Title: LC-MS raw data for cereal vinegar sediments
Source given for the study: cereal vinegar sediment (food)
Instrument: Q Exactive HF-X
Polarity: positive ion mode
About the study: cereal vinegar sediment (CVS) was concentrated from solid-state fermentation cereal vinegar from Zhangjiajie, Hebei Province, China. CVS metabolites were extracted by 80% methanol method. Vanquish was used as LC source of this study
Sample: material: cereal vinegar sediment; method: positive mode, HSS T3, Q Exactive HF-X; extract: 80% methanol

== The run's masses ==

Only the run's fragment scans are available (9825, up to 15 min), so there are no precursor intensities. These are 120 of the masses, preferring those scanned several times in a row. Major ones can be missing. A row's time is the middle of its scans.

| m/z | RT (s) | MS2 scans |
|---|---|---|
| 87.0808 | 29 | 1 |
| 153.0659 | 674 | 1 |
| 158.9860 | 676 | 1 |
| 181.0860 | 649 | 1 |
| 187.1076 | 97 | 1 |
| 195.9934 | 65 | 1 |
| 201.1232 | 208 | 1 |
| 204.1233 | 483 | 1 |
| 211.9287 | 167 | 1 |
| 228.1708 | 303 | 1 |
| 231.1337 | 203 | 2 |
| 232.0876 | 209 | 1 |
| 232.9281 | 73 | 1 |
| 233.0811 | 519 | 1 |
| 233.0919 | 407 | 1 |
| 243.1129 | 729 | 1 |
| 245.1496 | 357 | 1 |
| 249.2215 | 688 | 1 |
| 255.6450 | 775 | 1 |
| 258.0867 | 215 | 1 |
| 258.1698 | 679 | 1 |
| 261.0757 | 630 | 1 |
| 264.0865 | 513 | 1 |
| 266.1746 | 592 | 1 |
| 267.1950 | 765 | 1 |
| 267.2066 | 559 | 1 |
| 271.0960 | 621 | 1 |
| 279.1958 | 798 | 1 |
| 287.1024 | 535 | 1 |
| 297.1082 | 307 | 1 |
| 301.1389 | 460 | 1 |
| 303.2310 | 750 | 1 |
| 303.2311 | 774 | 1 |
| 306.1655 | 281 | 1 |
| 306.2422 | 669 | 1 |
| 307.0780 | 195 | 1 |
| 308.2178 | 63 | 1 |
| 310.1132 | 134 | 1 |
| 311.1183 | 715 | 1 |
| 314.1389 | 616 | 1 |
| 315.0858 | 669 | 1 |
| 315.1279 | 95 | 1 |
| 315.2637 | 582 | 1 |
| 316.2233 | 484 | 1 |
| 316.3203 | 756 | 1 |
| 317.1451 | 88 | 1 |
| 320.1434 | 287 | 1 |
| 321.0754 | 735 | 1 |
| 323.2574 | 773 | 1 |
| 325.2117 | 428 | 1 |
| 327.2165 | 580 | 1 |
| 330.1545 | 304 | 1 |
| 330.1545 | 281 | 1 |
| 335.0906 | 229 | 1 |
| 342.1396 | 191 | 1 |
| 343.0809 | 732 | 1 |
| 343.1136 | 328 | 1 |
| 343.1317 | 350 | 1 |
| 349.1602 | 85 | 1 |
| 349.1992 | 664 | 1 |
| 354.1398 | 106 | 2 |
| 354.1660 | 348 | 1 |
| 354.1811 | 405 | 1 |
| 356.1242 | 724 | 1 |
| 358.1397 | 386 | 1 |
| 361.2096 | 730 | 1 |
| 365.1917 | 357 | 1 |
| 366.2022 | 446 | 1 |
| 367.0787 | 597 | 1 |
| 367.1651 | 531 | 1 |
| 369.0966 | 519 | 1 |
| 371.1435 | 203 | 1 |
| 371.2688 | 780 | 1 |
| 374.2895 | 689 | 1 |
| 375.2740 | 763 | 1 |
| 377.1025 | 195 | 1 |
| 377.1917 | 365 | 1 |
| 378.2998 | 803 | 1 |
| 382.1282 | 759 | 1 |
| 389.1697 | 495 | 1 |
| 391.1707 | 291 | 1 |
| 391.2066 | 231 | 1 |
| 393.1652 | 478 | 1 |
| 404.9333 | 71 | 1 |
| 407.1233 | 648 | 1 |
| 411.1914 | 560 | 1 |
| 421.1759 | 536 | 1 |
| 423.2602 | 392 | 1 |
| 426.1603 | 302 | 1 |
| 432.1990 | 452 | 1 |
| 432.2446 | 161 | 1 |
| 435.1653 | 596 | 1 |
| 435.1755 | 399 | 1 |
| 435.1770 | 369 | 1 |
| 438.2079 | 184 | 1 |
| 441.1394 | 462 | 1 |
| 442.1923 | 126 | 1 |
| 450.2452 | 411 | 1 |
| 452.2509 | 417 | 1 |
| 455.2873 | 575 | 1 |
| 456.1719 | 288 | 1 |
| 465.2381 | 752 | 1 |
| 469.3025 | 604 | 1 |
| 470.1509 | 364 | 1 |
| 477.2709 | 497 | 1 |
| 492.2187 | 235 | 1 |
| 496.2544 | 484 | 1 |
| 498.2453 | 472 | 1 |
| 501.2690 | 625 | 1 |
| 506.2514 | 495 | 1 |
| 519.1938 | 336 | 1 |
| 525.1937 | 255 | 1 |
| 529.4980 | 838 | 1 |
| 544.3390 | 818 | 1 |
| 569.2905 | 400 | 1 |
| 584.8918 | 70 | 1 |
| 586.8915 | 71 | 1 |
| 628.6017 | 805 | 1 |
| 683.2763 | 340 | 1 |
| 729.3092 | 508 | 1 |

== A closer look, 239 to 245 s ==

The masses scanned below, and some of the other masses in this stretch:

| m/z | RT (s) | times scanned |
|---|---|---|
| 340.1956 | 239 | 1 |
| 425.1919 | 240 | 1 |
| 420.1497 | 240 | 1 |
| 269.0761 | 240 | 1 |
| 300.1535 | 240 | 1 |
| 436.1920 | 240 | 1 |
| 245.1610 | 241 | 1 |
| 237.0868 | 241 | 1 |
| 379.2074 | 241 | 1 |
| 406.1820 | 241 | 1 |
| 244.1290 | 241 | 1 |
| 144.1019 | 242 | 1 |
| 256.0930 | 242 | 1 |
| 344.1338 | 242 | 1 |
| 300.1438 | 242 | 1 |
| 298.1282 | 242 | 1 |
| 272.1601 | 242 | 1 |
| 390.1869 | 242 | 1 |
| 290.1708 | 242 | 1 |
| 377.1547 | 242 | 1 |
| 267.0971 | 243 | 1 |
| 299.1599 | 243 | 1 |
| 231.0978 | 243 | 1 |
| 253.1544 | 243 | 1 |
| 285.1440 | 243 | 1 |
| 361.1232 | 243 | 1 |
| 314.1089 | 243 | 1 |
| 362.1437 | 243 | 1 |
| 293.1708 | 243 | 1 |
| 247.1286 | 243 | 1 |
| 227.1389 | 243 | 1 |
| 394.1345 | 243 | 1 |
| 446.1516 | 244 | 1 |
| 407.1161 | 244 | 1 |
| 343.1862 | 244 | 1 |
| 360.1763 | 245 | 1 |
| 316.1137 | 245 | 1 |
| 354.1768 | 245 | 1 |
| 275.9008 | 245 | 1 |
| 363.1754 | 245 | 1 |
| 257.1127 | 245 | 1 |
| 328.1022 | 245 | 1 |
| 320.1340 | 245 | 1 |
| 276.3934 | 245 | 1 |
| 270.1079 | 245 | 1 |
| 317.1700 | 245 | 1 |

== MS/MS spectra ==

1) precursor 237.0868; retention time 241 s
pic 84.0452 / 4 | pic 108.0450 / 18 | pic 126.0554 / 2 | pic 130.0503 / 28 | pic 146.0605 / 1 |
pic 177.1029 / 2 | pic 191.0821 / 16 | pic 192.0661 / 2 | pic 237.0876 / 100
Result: The ion is C11H13N2O4+. Estimated probability 0.99. Likely class: Carboxylic acids and derivatives.
Peak formulas, by exact mass: 84.0452 C4H6NO+ (loss of C7H7NO3); 108.0450 C6H6NO+ (loss of C5H7NO3); 126.0554 C6H8NO2+ (loss of C5H5NO2); 130.0503 C5H8NO3+ (loss of C6H5NO); 146.0605 C9H8NO+ (loss of C2H5NO3); 191.0821 C10H11N2O2+ (loss of CH2O2); 192.0661 C10H10NO3+ (loss of CH3NO); 237.0876 C11H13N2O4+ (precursor)

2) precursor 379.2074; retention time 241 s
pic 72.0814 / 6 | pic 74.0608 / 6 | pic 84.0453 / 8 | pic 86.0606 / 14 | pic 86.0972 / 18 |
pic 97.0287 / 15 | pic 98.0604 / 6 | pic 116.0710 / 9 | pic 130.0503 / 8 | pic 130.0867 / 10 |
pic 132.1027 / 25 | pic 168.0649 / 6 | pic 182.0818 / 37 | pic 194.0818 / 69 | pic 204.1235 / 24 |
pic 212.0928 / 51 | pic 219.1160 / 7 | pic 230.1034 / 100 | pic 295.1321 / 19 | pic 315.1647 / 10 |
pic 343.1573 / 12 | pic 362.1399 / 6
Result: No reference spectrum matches. Tentative formulas, best first: C16H31N2O8+, score 0.28. Small ions: 132.1027 C6H14NO2+, 130.0867 C6H12NO2+, 130.0503 C5H8NO3+, 116.0710 C5H10NO2+, 98.0604 C5H8NO+, 97.0287 C5H5O2+, 86.0972 C5H12N+, 86.0606 C4H8NO+, 84.0453 C4H6NO+, 74.0608 C3H8NO+, 72.0814 C4H10N+. Commonly read as 86.0972 (leucine or isoleucine immonium), though other structures fit.

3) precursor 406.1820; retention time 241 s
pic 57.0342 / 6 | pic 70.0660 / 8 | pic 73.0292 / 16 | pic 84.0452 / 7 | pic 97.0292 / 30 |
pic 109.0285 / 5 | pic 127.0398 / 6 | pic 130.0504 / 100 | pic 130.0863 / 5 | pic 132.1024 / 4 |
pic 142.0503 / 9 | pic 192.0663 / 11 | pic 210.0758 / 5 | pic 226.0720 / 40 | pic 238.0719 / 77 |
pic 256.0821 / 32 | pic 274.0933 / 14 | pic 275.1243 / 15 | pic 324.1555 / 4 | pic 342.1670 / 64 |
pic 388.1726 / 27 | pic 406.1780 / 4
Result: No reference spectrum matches. Formula: undetermined. Precursor loses H2O to 388.1726, CH2O2 + H2O to 342.1670. Small ions: 142.0503 C6H8NO3+, 130.0504 C5H8NO3+, 127.0398 C6H7O3+, 97.0292 C5H5O2+, 84.0452 C4H6NO+, 73.0292 C3H5O2+, 70.0660 C4H8N+, 57.0342 C3H5O+.

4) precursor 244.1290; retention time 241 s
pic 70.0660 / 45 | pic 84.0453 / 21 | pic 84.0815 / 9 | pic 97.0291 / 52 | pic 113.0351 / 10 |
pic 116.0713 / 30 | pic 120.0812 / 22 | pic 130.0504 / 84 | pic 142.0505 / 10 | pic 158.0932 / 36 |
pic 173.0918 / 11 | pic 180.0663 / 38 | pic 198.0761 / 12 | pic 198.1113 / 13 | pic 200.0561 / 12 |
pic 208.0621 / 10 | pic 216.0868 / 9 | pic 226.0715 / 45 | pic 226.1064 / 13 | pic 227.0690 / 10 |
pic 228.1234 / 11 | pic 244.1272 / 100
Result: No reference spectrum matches. Formula: undetermined. Small ions: 158.0932 C6H12N3O2+, 142.0505 C6H8NO3+, 130.0504 C5H8NO3+, 116.0713 C5H10NO2+, 113.0351 C4H5N2O2+, 97.0291 C5H5O2+, 84.0815 C5H10N+, 84.0453 C4H6NO+, 70.0660 C4H8N+. Commonly read as 84.0453 (glutamate or glutamine fragment), 70.0660 (proline immonium), though other structures fit.

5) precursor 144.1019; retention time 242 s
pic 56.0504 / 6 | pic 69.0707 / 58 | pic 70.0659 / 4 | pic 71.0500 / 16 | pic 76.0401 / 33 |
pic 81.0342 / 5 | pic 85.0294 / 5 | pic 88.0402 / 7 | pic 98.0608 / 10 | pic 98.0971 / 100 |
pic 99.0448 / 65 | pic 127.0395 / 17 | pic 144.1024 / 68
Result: The ion is C7H14NO2+. Estimated probability 1.00. Likely class: Carboxylic acids and derivatives.
Peak formulas, by exact mass: 56.0504 C3H6N+ (loss of C4H8O2); 69.0707 C5H9+ (loss of C2H5NO2); 70.0659 C4H8N+ (loss of C3H6O2); 71.0500 C4H7O+ (loss of C3H7NO); 76.0401 C2H6NO2+ (loss of C5H8); 81.0342 C5H5O+; 85.0294 C4H5O2+ (loss of C3H9N); 88.0402 C3H6NO2+ (loss of C4H8); 98.0608 C5H8NO+ (loss of C2H6O); 98.0971 C6H12N+ (loss of CH2O2); 99.0448 C5H7O2+ (loss of C2H7N); 144.1024 C7H14NO2+ (precursor)

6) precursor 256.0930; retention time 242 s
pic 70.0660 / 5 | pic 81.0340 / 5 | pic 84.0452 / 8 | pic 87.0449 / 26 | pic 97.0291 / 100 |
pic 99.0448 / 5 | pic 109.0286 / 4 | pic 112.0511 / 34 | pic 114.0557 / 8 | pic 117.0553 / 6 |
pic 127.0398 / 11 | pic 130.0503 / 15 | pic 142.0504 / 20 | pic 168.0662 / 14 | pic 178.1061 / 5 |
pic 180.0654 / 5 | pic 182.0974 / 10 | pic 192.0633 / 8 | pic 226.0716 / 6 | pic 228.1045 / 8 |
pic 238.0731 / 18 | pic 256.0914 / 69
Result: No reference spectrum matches. Tentative formulas, best first: C10H14N3O5+, score 0.52. If C10H14N3O5+: peaks explained: 192.0633 C5H10N3O5+, 180.0654 C9H10NO3+, 168.0662 C8H10NO3+, 142.0504 C6H8NO3+, 130.0503 C5H8NO3+, 127.0398 C6H7O3+, 117.0553 C5H9O3+, 112.0511 C4H6N3O+, 109.0286 C6H5O2+, 99.0448 C5H7O2+, 97.0291 C5H5O2+, 87.0449 C4H7O2+, 84.0452 C4H6NO+, 81.0340 C5H5O+, 70.0660 C4H8N+.

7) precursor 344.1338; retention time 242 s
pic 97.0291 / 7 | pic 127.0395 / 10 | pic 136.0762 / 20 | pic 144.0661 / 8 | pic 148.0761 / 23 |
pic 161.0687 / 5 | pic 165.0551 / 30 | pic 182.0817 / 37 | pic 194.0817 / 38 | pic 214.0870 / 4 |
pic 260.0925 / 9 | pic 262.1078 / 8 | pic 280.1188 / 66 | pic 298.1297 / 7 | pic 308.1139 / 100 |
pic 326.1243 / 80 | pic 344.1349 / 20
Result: [M+H]+ of C15H21NO8; probably N-Fructosyl tyrosine, O=C(O)C(Cc1ccc(O)cc1)NCC1(O)OC(CO)C(O)C1O or a near isomer. Estimated probability 0.87. Likely class: Carboxylic acids and derivatives.
Peak formulas, by exact mass: 97.0291 C5H5O2+; 127.0395 C6H7O3+; 136.0762 C8H10NO+; 144.0661 C6H10NO3+; 148.0761 C9H10NO+ (loss of C6H12O7); 165.0551 C9H9O3+ (loss of C6H13NO5); 182.0817 C9H12NO3+ (loss of C6H10O5); 194.0817 C10H12NO3+ (loss of C5H10O5); 214.0870 C13H12NO2+; 260.0925 C14H14NO4+; 262.1078 C14H16NO4+; 280.1188 C14H18NO5+ (loss of CH2O2 + H2O); 298.1297 C14H20NO6+ (loss of CH2O2); 308.1139 C15H18NO6+ (loss of 2 H2O); 326.1243 C15H20NO7+ (loss of H2O); 344.1349 C15H22NO8+ (precursor)
Candidates for C15H21NO8 [M+H]+, with the chance of each: N-Fructosyl tyrosine, O=C(O)C(Cc1ccc(O)cc1)NCC1(O)OC(CO)C(O)C1O, p=0.27; N-(1-deoxy-fructopyranos-1-yl)-tyrosine betaine, O=C(O)C(Cc1ccc(O)cc1)NCC1(O)OCC(O)C(O)C1O, p=0.15; O=C(O)C(Cc1ccc(O)cc1)NCC(=O)C(O)C(O)C(O)CO, p=0.03; something else, p=0.55

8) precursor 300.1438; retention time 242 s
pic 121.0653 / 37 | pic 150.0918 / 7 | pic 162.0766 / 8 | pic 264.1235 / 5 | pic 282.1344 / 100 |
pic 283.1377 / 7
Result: Likely formula C14H21NO6 ([M+H]+, ion C14H22NO6+). Estimated probability 0.99.
Peak formulas, by exact mass: 121.0653 C8H9O+ (loss of C6H13NO5); 150.0918 C9H12NO+ (loss of C5H10O5); 162.0766 C6H12NO4+ (loss of C8H10O2); 264.1235 C14H18NO4+ (loss of 2 H2O); 282.1344 C14H20NO5+ (loss of H2O)
Candidates for C14H21NO6 [M+H]+, with the chance of each: Oc1ccc(CCNCC2(O)OCC(O)C(O)C2O)cc1 (in silico), p=0.06; OCC1OC(O)(CNCCc2ccc(O)cc2)C(O)C1O (in silico), p=0.05; something else, p=0.89

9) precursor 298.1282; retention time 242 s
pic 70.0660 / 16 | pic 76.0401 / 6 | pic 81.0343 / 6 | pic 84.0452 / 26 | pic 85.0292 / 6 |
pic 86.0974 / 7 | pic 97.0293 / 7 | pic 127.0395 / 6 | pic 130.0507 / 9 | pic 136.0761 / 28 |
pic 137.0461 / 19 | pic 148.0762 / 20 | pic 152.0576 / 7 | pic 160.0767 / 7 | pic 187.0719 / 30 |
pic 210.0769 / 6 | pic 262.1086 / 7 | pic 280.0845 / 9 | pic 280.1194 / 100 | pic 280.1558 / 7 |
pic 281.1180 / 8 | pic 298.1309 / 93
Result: Ion formula probably C14H20NO6+. Estimated probability 0.84.
Peak formulas, by exact mass: 70.0660 C4H8N+; 76.0401 C2H6NO2+; 81.0343 C5H5O+; 84.0452 C4H6NO+; 85.0292 C4H5O2+; 86.0974 C5H12N+; 97.0293 C5H5O2+; 127.0395 C6H7O3+ (loss of C8H13NO3); 130.0507 C5H8NO3+ (loss of C9H12O3); 136.0761 C8H10NO+ (loss of C6H10O5); 148.0762 C9H10NO+ (loss of C5H10O5); 160.0767 C10H10NO+ (loss of C4H10O5); 210.0769 C10H12NO4+ (loss of C4H8O2); 262.1086 C14H16NO4+ (loss of 2 H2O); 280.1194 C14H18NO5+ (loss of H2O); 298.1309 C14H20NO6+ (precursor)

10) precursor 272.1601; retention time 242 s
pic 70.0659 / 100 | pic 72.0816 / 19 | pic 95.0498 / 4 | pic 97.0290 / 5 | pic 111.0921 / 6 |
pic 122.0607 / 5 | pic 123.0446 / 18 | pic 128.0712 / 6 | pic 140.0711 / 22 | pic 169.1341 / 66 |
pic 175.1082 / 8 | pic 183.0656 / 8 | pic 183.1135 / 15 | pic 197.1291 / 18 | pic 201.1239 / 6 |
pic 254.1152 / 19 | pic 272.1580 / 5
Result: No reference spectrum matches. Tentative formulas, best first: C12H22N3O4+, score 0.65. The first would be C12H21N3O4 as [M+H]+. If C12H22N3O4+: assigned ions: 201.1239 C9H17N2O3+, 197.1291 C10H17N2O2+, 183.1135 C9H15N2O2+, 183.0656 C9H11O4+, 175.1082 C7H15N2O3+, 169.1341 C9H17N2O+, 140.0711 C7H10NO2+, 128.0712 C6H10NO2+, 123.0446 C7H7O2+, 122.0607 C7H8NO+, 111.0921 C6H11N2+, 97.0290 C5H5O2+, 95.0498 C6H7O+, 72.0816 C4H10N+, 70.0659 C4H8N+. Precursor loses C2H5NO2 to 197.1291.

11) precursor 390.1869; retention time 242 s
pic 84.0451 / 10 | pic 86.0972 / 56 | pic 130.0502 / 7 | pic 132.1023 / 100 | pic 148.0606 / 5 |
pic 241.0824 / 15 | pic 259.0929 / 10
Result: Tentatively Glu-Glu-Ile, CCC(C)C(NC(=O)C(CCC(=O)O)NC(=O)C(N)CCC(=O)O)C(=O)O or a related isomer (C16H27N3O8, [M+H]+). Estimated probability 0.50.
Peak formulas, by exact mass: 84.0451 C4H6NO+; 86.0972 C5H12N+; 130.0502 C5H8NO3+; 132.1023 C6H14NO2+; 148.0606 C5H10NO4+; 241.0824 C10H13N2O5+ (loss of C6H15NO3); 259.0929 C10H15N2O6+ (loss of C6H13NO2)
Candidates for C16H27N3O8 [M+H]+, with the chance of each: Glu-Glu-Ile, CCC(C)C(NC(=O)C(CCC(=O)O)NC(=O)C(N)CCC(=O)O)C(=O)O, p=0.30; Glu-Glu-Leu, CC(C)CC(NC(=O)C(CCC(=O)O)NC(=O)C(N)CCC(=O)O)C(=O)O, p=0.10; Glu-Ile-Glu, CCC(C)C(NC(=O)C(N)CCC(=O)O)C(=O)NC(CCC(=O)O)C(=O)O, p=0.03; something else, p=0.57

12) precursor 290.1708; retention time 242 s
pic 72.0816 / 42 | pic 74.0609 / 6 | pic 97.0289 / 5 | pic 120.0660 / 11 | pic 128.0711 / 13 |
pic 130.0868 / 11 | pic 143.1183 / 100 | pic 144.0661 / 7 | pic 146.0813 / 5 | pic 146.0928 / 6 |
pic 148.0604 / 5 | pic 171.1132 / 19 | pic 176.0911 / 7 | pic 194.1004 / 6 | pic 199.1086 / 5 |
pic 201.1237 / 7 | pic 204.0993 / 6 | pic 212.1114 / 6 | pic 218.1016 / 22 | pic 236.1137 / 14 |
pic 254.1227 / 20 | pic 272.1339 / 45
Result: Likely formula C12H23N3O5 ([M+H]+, ion C12H24N3O5+). Estimated probability 0.99.
Peak formulas, by exact mass: 72.0816 C4H10N+; 74.0609 C3H8NO+; 97.0289 C5H5O2+ (loss of C7H19N3O3); 120.0660 C4H10NO3+ (loss of C8H14N2O2); 128.0711 C6H10NO2+ (loss of C6H14N2O3); 130.0868 C6H12NO2+ (loss of C6H12N2O3); 143.1183 C7H15N2O+ (loss of C5H9NO4); 144.0661 C6H10NO3+ (loss of C6H14N2O2); 146.0813 C6H12NO3+ (loss of C6H12N2O2); 146.0928 C5H12N3O2+ (loss of C7H12O3); 148.0604 C5H10NO4+ (loss of C7H14N2O); 171.1132 C8H15N2O2+ (loss of C4H9NO3); 199.1086 C9H15N2O3+ (loss of C3H9NO2); 201.1237 C9H17N2O3+ (loss of C3H7NO2); 204.0993 C7H14N3O4+ (loss of C5H10O)

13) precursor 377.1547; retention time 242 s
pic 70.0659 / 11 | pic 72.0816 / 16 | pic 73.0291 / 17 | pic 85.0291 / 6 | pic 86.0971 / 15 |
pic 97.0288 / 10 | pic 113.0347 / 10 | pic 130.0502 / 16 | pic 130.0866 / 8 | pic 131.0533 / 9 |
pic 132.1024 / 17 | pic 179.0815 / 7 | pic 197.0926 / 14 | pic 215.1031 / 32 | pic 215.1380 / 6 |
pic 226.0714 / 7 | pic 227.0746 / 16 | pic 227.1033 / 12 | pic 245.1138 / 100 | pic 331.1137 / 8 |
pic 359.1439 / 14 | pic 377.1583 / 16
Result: Likely formula C15H24N2O9 ([M+H]+, ion C15H25N2O9+). Estimated probability 0.89.
Peak formulas, by exact mass: 70.0659 C4H8N+; 72.0816 C4H10N+; 73.0291 C3H5O2+; 85.0291 C4H5O2+; 86.0971 C5H12N+; 97.0288 C5H5O2+; 113.0347 C4H5N2O2+; 130.0502 C5H8NO3+; 130.0866 C6H12NO2+; 132.1024 C6H14NO2+; 179.0815 C9H11N2O2+ (loss of C6H14O7); 197.0926 C9H13N2O3+ (loss of C6H12O6); 215.1031 C9H15N2O4+ (loss of C6H10O5); 226.0714 C10H12NO5+ (loss of C5H13NO4); 227.1033 C10H15N2O4+ (loss of C5H10O5); 245.1138 C10H17N2O5+ (loss of C5H8O4); 377.1583 C15H25N2O9+ (precursor)

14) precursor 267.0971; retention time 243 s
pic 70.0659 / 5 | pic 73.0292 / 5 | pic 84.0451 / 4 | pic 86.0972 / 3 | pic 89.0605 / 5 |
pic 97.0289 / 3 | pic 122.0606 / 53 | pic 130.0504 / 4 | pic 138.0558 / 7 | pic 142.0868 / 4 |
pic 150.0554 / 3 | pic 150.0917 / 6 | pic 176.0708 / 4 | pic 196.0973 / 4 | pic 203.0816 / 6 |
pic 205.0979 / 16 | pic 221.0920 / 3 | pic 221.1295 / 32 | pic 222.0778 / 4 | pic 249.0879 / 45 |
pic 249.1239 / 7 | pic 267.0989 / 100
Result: Likely formula C12H14N2O5 ([M+H]+, ion C12H15N2O5+). Estimated probability 0.78.
Peak formulas, by exact mass: 70.0659 C4H8N+ (loss of C8H7NO5); 73.0292 C3H5O2+ (loss of C9H10N2O3); 84.0451 C4H6NO+ (loss of C8H9NO4); 89.0605 C4H9O2+ (loss of C8H6N2O3); 97.0289 C5H5O2+ (loss of C7H10N2O3); 122.0606 C7H8NO+ (loss of C5H7NO4); 130.0504 C5H8NO3+ (loss of C7H7NO2); 138.0558 C7H8NO2+ (loss of C5H7NO3); 142.0868 C7H12NO2+ (loss of C5H3NO3); 150.0554 C8H8NO2+ (loss of C4H7NO3); 150.0917 C9H12NO+ (loss of C3H3NO4); 176.0708 C10H10NO2+ (loss of C2H5NO3); 196.0973 C10H14NO3+ (loss of C2HNO2); 203.0816 C11H11N2O2+ (loss of CH2O2 + H2O); 205.0979 C11H13N2O2+ (loss of CH2O3); 222.0778 C11H12NO4+ (loss of CH3NO); 249.0879 C12H13N2O4+ (loss of H2O); 267.0989 C12H15N2O5+ (precursor)

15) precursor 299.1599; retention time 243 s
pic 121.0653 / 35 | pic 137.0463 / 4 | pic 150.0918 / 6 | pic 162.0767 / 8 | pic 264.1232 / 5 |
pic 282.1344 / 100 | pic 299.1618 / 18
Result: The ion is C14H23N2O5+. Estimated probability 0.99.
Peak formulas, by exact mass: 121.0653 C8H9O+ (loss of C6H14N2O4); 150.0918 C9H12NO+ (loss of C5H11NO4); 162.0767 C6H12NO4+ (loss of C8H11NO); 264.1232 C14H18NO4+ (loss of H2O + NH3); 282.1344 C14H20NO5+ (loss of NH3); 299.1618 C14H23N2O5+ (precursor)

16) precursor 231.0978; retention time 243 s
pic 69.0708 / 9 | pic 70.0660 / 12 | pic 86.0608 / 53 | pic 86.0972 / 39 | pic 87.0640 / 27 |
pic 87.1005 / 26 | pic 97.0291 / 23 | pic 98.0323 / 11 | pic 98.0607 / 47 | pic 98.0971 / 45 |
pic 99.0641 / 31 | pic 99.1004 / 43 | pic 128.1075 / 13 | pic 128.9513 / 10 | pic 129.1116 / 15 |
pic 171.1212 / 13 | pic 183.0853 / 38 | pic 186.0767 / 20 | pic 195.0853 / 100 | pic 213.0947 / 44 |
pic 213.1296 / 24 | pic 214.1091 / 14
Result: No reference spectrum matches. Formula: undetermined. Precursor loses CH3NO to 186.0767. Small ions: 128.1075 C7H14NO+, 98.0971 C6H12N+, 98.0607 C5H8NO+, 97.0291 C5H5O2+, 86.0972 C5H12N+, 86.0608 C4H8NO+, 70.0660 C4H8N+, 69.0708 C5H9+. Commonly read as 86.0972 (leucine or isoleucine immonium), though other structures fit.

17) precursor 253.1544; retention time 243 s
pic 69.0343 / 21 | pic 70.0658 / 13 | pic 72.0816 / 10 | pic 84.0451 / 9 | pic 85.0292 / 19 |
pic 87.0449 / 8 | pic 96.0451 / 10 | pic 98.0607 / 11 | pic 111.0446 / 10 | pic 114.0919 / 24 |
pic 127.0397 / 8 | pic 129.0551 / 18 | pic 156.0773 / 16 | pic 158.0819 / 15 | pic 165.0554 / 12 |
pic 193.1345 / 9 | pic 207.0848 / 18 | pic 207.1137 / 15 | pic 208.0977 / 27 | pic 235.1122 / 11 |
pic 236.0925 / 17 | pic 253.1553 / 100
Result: Ion formula probably C13H21N2O3+. This spectrum alone may not be enough to confirm it. Estimated probability 0.63.
Peak formulas, by exact mass: 69.0343 C4H5O+ (loss of C9H16N2O2); 70.0658 C4H8N+ (loss of C9H13NO3); 72.0816 C4H10N+ (loss of C9H11NO3); 84.0451 C4H6NO+ (loss of C9H15NO2); 85.0292 C4H5O2+ (loss of C9H16N2O); 87.0449 C4H7O2+ (loss of C9H14N2O); 96.0451 C5H6NO+ (loss of C8H15NO2); 98.0607 C5H8NO+ (loss of C8H13NO2); 111.0446 C6H7O2+ (loss of C7H14N2O); 114.0919 C6H12NO+ (loss of C7H9NO2); 127.0397 C6H7O3+ (loss of C7H14N2); 129.0551 C6H9O3+ (loss of C7H12N2); 158.0819 C7H12NO3+ (loss of C6H9N); 165.0554 C9H9O3+ (loss of C4H12N2); 193.1345 C11H17N2O+ (loss of C2H4O2); 207.1137 C11H15N2O2+ (loss of C2H6O); 208.0977 C11H14NO3+ (loss of C2H7N); 253.1553 C13H21N2O3+ (precursor)
Candidates for C13H20N2O3 [M+H]+, with the chance of each: N-(4-aminobutyl)-3-(3,4-dihydroxyphenyl)propanimidic acid, NCCCCNC(=O)CCc1ccc(O)c(O)c1, p=0.38; something else, p=0.62

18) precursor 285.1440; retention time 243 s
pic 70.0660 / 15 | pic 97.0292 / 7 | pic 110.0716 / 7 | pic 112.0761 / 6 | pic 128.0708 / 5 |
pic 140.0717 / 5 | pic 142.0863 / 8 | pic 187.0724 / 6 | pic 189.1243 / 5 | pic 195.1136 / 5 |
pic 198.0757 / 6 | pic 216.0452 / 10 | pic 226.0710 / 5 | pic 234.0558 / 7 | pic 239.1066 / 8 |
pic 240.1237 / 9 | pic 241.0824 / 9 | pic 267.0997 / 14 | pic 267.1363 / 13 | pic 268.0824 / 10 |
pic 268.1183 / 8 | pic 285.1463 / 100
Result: The ion is C13H21N2O5+. This ion alone may not settle the call. Estimated probability 0.94.
Peak formulas, by exact mass: 70.0660 C4H8N+; 97.0292 C5H5O2+ (loss of C8H16N2O3); 112.0761 C6H10NO+ (loss of C7H11NO4); 128.0708 C6H10NO2+ (loss of C7H11NO3); 140.0717 C7H10NO2+ (loss of C6H11NO3); 142.0863 C7H12NO2+ (loss of C6H9NO3); 187.0724 C7H11N2O4+ (loss of C6H10O); 189.1243 C8H17N2O3+ (loss of C5H4O2); 195.1136 C10H15N2O2+ (loss of C3H6O3); 240.1237 C12H18NO4+ (loss of CH3NO); 241.0824 C10H13N2O5+ (loss of C3H8); 268.1183 C13H18NO5+ (loss of NH3); 285.1463 C13H21N2O5+ (precursor)

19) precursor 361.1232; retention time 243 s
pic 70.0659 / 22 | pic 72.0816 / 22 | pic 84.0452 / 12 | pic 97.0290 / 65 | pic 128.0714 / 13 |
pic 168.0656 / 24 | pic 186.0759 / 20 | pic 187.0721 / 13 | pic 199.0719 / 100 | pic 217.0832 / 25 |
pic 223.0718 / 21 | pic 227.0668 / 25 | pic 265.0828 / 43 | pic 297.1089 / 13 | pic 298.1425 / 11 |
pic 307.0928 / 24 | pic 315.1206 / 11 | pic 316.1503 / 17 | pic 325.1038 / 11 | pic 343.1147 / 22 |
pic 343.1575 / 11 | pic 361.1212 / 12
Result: Likely formula C14H20N2O9 ([M+H]+, ion C14H21N2O9+). Estimated probability 0.86.
Peak formulas, by exact mass: 70.0659 C4H8N+; 72.0816 C4H10N+; 84.0452 C4H6NO+; 97.0290 C5H5O2+; 128.0714 C6H10NO2+; 168.0656 C8H10NO3+ (loss of C6H11NO6); 187.0721 C7H11N2O4+ (loss of C7H10O5); 199.0719 C8H11N2O4+ (loss of C6H10O5); 217.0832 C8H13N2O5+ (loss of C6H8O4); 223.0718 C10H11N2O4+ (loss of C4H10O5); 227.0668 C9H11N2O5+ (loss of C5H10O4); 265.0828 C12H13N2O5+; 297.1089 C13H17N2O6+ (loss of CH2O2 + H2O); 307.0928 C14H15N2O6+ (loss of 3 H2O); 315.1206 C13H19N2O7+ (loss of CH2O2); 325.1038 C14H17N2O7+ (loss of 2 H2O); 343.1147 C14H19N2O8+ (loss of H2O)

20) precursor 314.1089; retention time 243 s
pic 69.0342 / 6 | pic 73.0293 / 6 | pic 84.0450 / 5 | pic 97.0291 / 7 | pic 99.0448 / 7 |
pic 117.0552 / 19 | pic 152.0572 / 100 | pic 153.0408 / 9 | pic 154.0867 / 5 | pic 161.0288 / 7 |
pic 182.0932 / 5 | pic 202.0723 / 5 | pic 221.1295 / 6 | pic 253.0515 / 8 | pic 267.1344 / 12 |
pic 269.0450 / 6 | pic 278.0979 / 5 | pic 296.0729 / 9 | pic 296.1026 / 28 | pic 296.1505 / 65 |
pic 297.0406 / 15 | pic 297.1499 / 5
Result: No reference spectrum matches. Formula: undetermined. Precursor loses C6H10O5 to 152.0572. Small ions: 117.0552 C5H9O3+, 99.0448 C5H7O2+, 97.0291 C5H5O2+, 73.0293 C3H5O2+, 69.0342 C4H5O+.

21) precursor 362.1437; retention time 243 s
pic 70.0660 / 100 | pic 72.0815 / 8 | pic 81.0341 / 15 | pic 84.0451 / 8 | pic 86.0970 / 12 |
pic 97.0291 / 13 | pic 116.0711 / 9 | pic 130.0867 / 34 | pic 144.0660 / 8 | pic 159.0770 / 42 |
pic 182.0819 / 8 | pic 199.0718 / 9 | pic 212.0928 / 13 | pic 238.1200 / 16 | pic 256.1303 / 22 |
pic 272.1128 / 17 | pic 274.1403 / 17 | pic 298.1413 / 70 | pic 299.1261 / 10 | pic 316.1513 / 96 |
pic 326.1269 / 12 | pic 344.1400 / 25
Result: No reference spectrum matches. Formula: undetermined. Small ions: 159.0770 C6H11N2O3+, 144.0660 C6H10NO3+, 130.0867 C6H12NO2+, 116.0711 C5H10NO2+, 97.0291 C5H5O2+, 86.0970 C5H12N+, 84.0451 C4H6NO+, 81.0341 C5H5O+, 72.0815 C4H10N+, 70.0660 C4H8N+. Commonly read as 70.0660 (proline immonium), though other structures fit.

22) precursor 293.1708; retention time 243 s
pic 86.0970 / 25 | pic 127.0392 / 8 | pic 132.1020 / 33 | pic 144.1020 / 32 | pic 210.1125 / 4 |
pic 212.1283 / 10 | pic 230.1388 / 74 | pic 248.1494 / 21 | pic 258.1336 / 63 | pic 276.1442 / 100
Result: The ion is C12H25N2O6+. Estimated probability 0.99. Likely class: Carboxylic acids and derivatives.
Peak formulas, by exact mass: 86.0970 C5H12N+; 127.0392 C6H7O3+; 132.1020 C6H14NO2+ (loss of C6H11NO4); 144.1020 C7H14NO2+ (loss of C5H11NO4); 210.1125 C11H16NO3+; 212.1283 C11H18NO3+; 230.1388 C11H20NO4+ (loss of CH5NO2); 248.1494 C11H22NO5+ (loss of CH3NO)

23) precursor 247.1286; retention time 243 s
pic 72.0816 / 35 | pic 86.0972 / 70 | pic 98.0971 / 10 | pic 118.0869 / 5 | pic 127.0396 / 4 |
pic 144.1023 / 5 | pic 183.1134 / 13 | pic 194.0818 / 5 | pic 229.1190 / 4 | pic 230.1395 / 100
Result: Likely formula C10H18N2O5 ([M+H]+, ion C10H19N2O5+). Estimated probability 0.94.
Peak formulas, by exact mass: 72.0816 C4H10N+ (loss of C6H9NO5); 86.0972 C5H12N+ (loss of C5H7NO5); 98.0971 C6H12N+ (loss of C4H7NO5); 118.0869 C5H12NO2+ (loss of C5H7NO3); 127.0396 C6H7O3+ (loss of C4H12N2O2); 144.1023 C7H14NO2+ (loss of C3H5NO3); 183.1134 C9H15N2O2+ (loss of CH2O2 + H2O); 194.0818 C10H12NO3+ (loss of 2 H2O + NH3); 229.1190 C10H17N2O4+ (loss of H2O)

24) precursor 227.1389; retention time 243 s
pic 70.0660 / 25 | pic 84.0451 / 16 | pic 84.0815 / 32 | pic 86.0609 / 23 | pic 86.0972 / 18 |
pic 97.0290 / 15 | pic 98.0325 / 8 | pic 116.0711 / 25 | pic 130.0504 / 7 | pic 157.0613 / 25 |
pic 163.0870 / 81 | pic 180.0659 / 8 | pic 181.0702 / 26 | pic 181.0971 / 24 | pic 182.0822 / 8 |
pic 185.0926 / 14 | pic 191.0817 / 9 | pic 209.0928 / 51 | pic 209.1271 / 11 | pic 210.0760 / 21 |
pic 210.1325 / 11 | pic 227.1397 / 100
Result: Likely formula C11H18N2O3 ([M+H]+, ion C11H19N2O3+). Estimated probability 0.72.
Peak formulas, by exact mass: 70.0660 C4H8N+ (loss of C7H11NO3); 84.0451 C4H6NO+ (loss of C7H13NO2); 84.0815 C5H10N+ (loss of C6H9NO3); 86.0609 C4H8NO+ (loss of C7H11NO2); 86.0972 C5H12N+ (loss of C6H7NO3); 97.0290 C5H5O2+ (loss of C6H14N2O); 116.0711 C5H10NO2+ (loss of C6H9NO); 130.0504 C5H8NO3+ (loss of C6H11N); 157.0613 C6H9N2O3+ (loss of C5H10); 163.0870 C9H11N2O+; 181.0971 C9H13N2O2+ (loss of C2H6O); 182.0822 C9H12NO3+ (loss of C2H7N); 185.0926 C8H13N2O3+ (loss of C3H6); 227.1397 C11H19N2O3+ (precursor)

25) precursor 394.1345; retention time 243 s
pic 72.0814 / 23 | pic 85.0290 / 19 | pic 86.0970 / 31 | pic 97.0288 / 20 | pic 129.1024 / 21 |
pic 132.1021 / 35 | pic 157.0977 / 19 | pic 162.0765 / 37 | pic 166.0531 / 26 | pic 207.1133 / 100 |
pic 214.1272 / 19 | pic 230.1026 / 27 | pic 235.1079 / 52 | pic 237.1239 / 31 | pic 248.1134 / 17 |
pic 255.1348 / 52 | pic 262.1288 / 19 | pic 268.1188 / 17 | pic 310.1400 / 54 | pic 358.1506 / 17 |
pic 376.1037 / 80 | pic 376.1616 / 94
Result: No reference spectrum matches. Formula: undetermined. Small ions: 157.0977 C7H13N2O2+, 97.0288 C5H5O2+, 86.0970 C5H12N+, 85.0290 C4H5O2+, 72.0814 C4H10N+. Commonly read as 86.0970 (leucine or isoleucine immonium), though other structures fit.

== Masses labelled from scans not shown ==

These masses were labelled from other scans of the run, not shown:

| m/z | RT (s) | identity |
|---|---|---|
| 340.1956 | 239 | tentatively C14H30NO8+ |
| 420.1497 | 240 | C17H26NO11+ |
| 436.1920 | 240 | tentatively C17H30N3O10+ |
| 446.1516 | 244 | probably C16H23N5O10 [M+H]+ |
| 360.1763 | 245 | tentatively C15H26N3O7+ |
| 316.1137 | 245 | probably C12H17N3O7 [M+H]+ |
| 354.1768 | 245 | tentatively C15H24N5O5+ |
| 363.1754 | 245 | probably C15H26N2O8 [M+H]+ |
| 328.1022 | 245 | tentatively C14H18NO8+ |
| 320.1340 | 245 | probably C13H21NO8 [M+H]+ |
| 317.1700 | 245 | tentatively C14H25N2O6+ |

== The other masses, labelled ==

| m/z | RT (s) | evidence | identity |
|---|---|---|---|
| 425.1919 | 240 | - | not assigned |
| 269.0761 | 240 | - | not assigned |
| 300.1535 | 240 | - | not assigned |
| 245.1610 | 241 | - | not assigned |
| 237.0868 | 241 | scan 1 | C11H13N2O4+ |
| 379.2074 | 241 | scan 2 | not assigned |
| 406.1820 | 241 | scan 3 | not assigned |
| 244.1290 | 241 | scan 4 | not assigned |
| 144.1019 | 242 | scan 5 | C7H14NO2+ |
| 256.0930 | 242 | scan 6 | not assigned |
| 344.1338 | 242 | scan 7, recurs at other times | likely N-Fructosyl tyrosine or an isomer, C15H21NO8 [M+H]+ (perhaps background, or a peak's tail) |
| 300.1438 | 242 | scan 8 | probably C14H21NO6 [M+H]+ |
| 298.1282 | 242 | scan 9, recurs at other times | tentatively C14H20NO6+ (perhaps background, or a peak's tail) |
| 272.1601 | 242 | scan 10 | not assigned |
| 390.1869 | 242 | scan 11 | tentatively Glu-Glu-Ile or an isomer, C16H27N3O8 [M+H]+ |
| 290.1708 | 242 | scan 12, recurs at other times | probably C12H23N3O5 [M+H]+ (perhaps background, or a peak's tail) |
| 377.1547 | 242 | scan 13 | probably C15H24N2O9 [M+H]+ |
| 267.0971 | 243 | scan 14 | probably C12H14N2O5 [M+H]+ |
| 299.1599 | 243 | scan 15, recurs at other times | C14H23N2O5+ (perhaps background, or a peak's tail) |
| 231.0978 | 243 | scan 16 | not assigned |
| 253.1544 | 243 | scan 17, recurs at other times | tentatively C13H21N2O3+ (perhaps background, or a peak's tail) |
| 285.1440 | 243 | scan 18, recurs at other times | probably C13H21N2O5+ (perhaps background, or a peak's tail) |
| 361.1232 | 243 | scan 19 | probably C14H20N2O9 [M+H]+ |
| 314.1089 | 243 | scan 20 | not assigned |
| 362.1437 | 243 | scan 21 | not assigned |
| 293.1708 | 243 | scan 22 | C12H25N2O6+ |
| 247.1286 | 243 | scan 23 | probably C10H18N2O5 [M+H]+ |
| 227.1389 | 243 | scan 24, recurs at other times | probably C11H18N2O3 [M+H]+ (perhaps background, or a peak's tail) |
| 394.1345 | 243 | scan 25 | not assigned |
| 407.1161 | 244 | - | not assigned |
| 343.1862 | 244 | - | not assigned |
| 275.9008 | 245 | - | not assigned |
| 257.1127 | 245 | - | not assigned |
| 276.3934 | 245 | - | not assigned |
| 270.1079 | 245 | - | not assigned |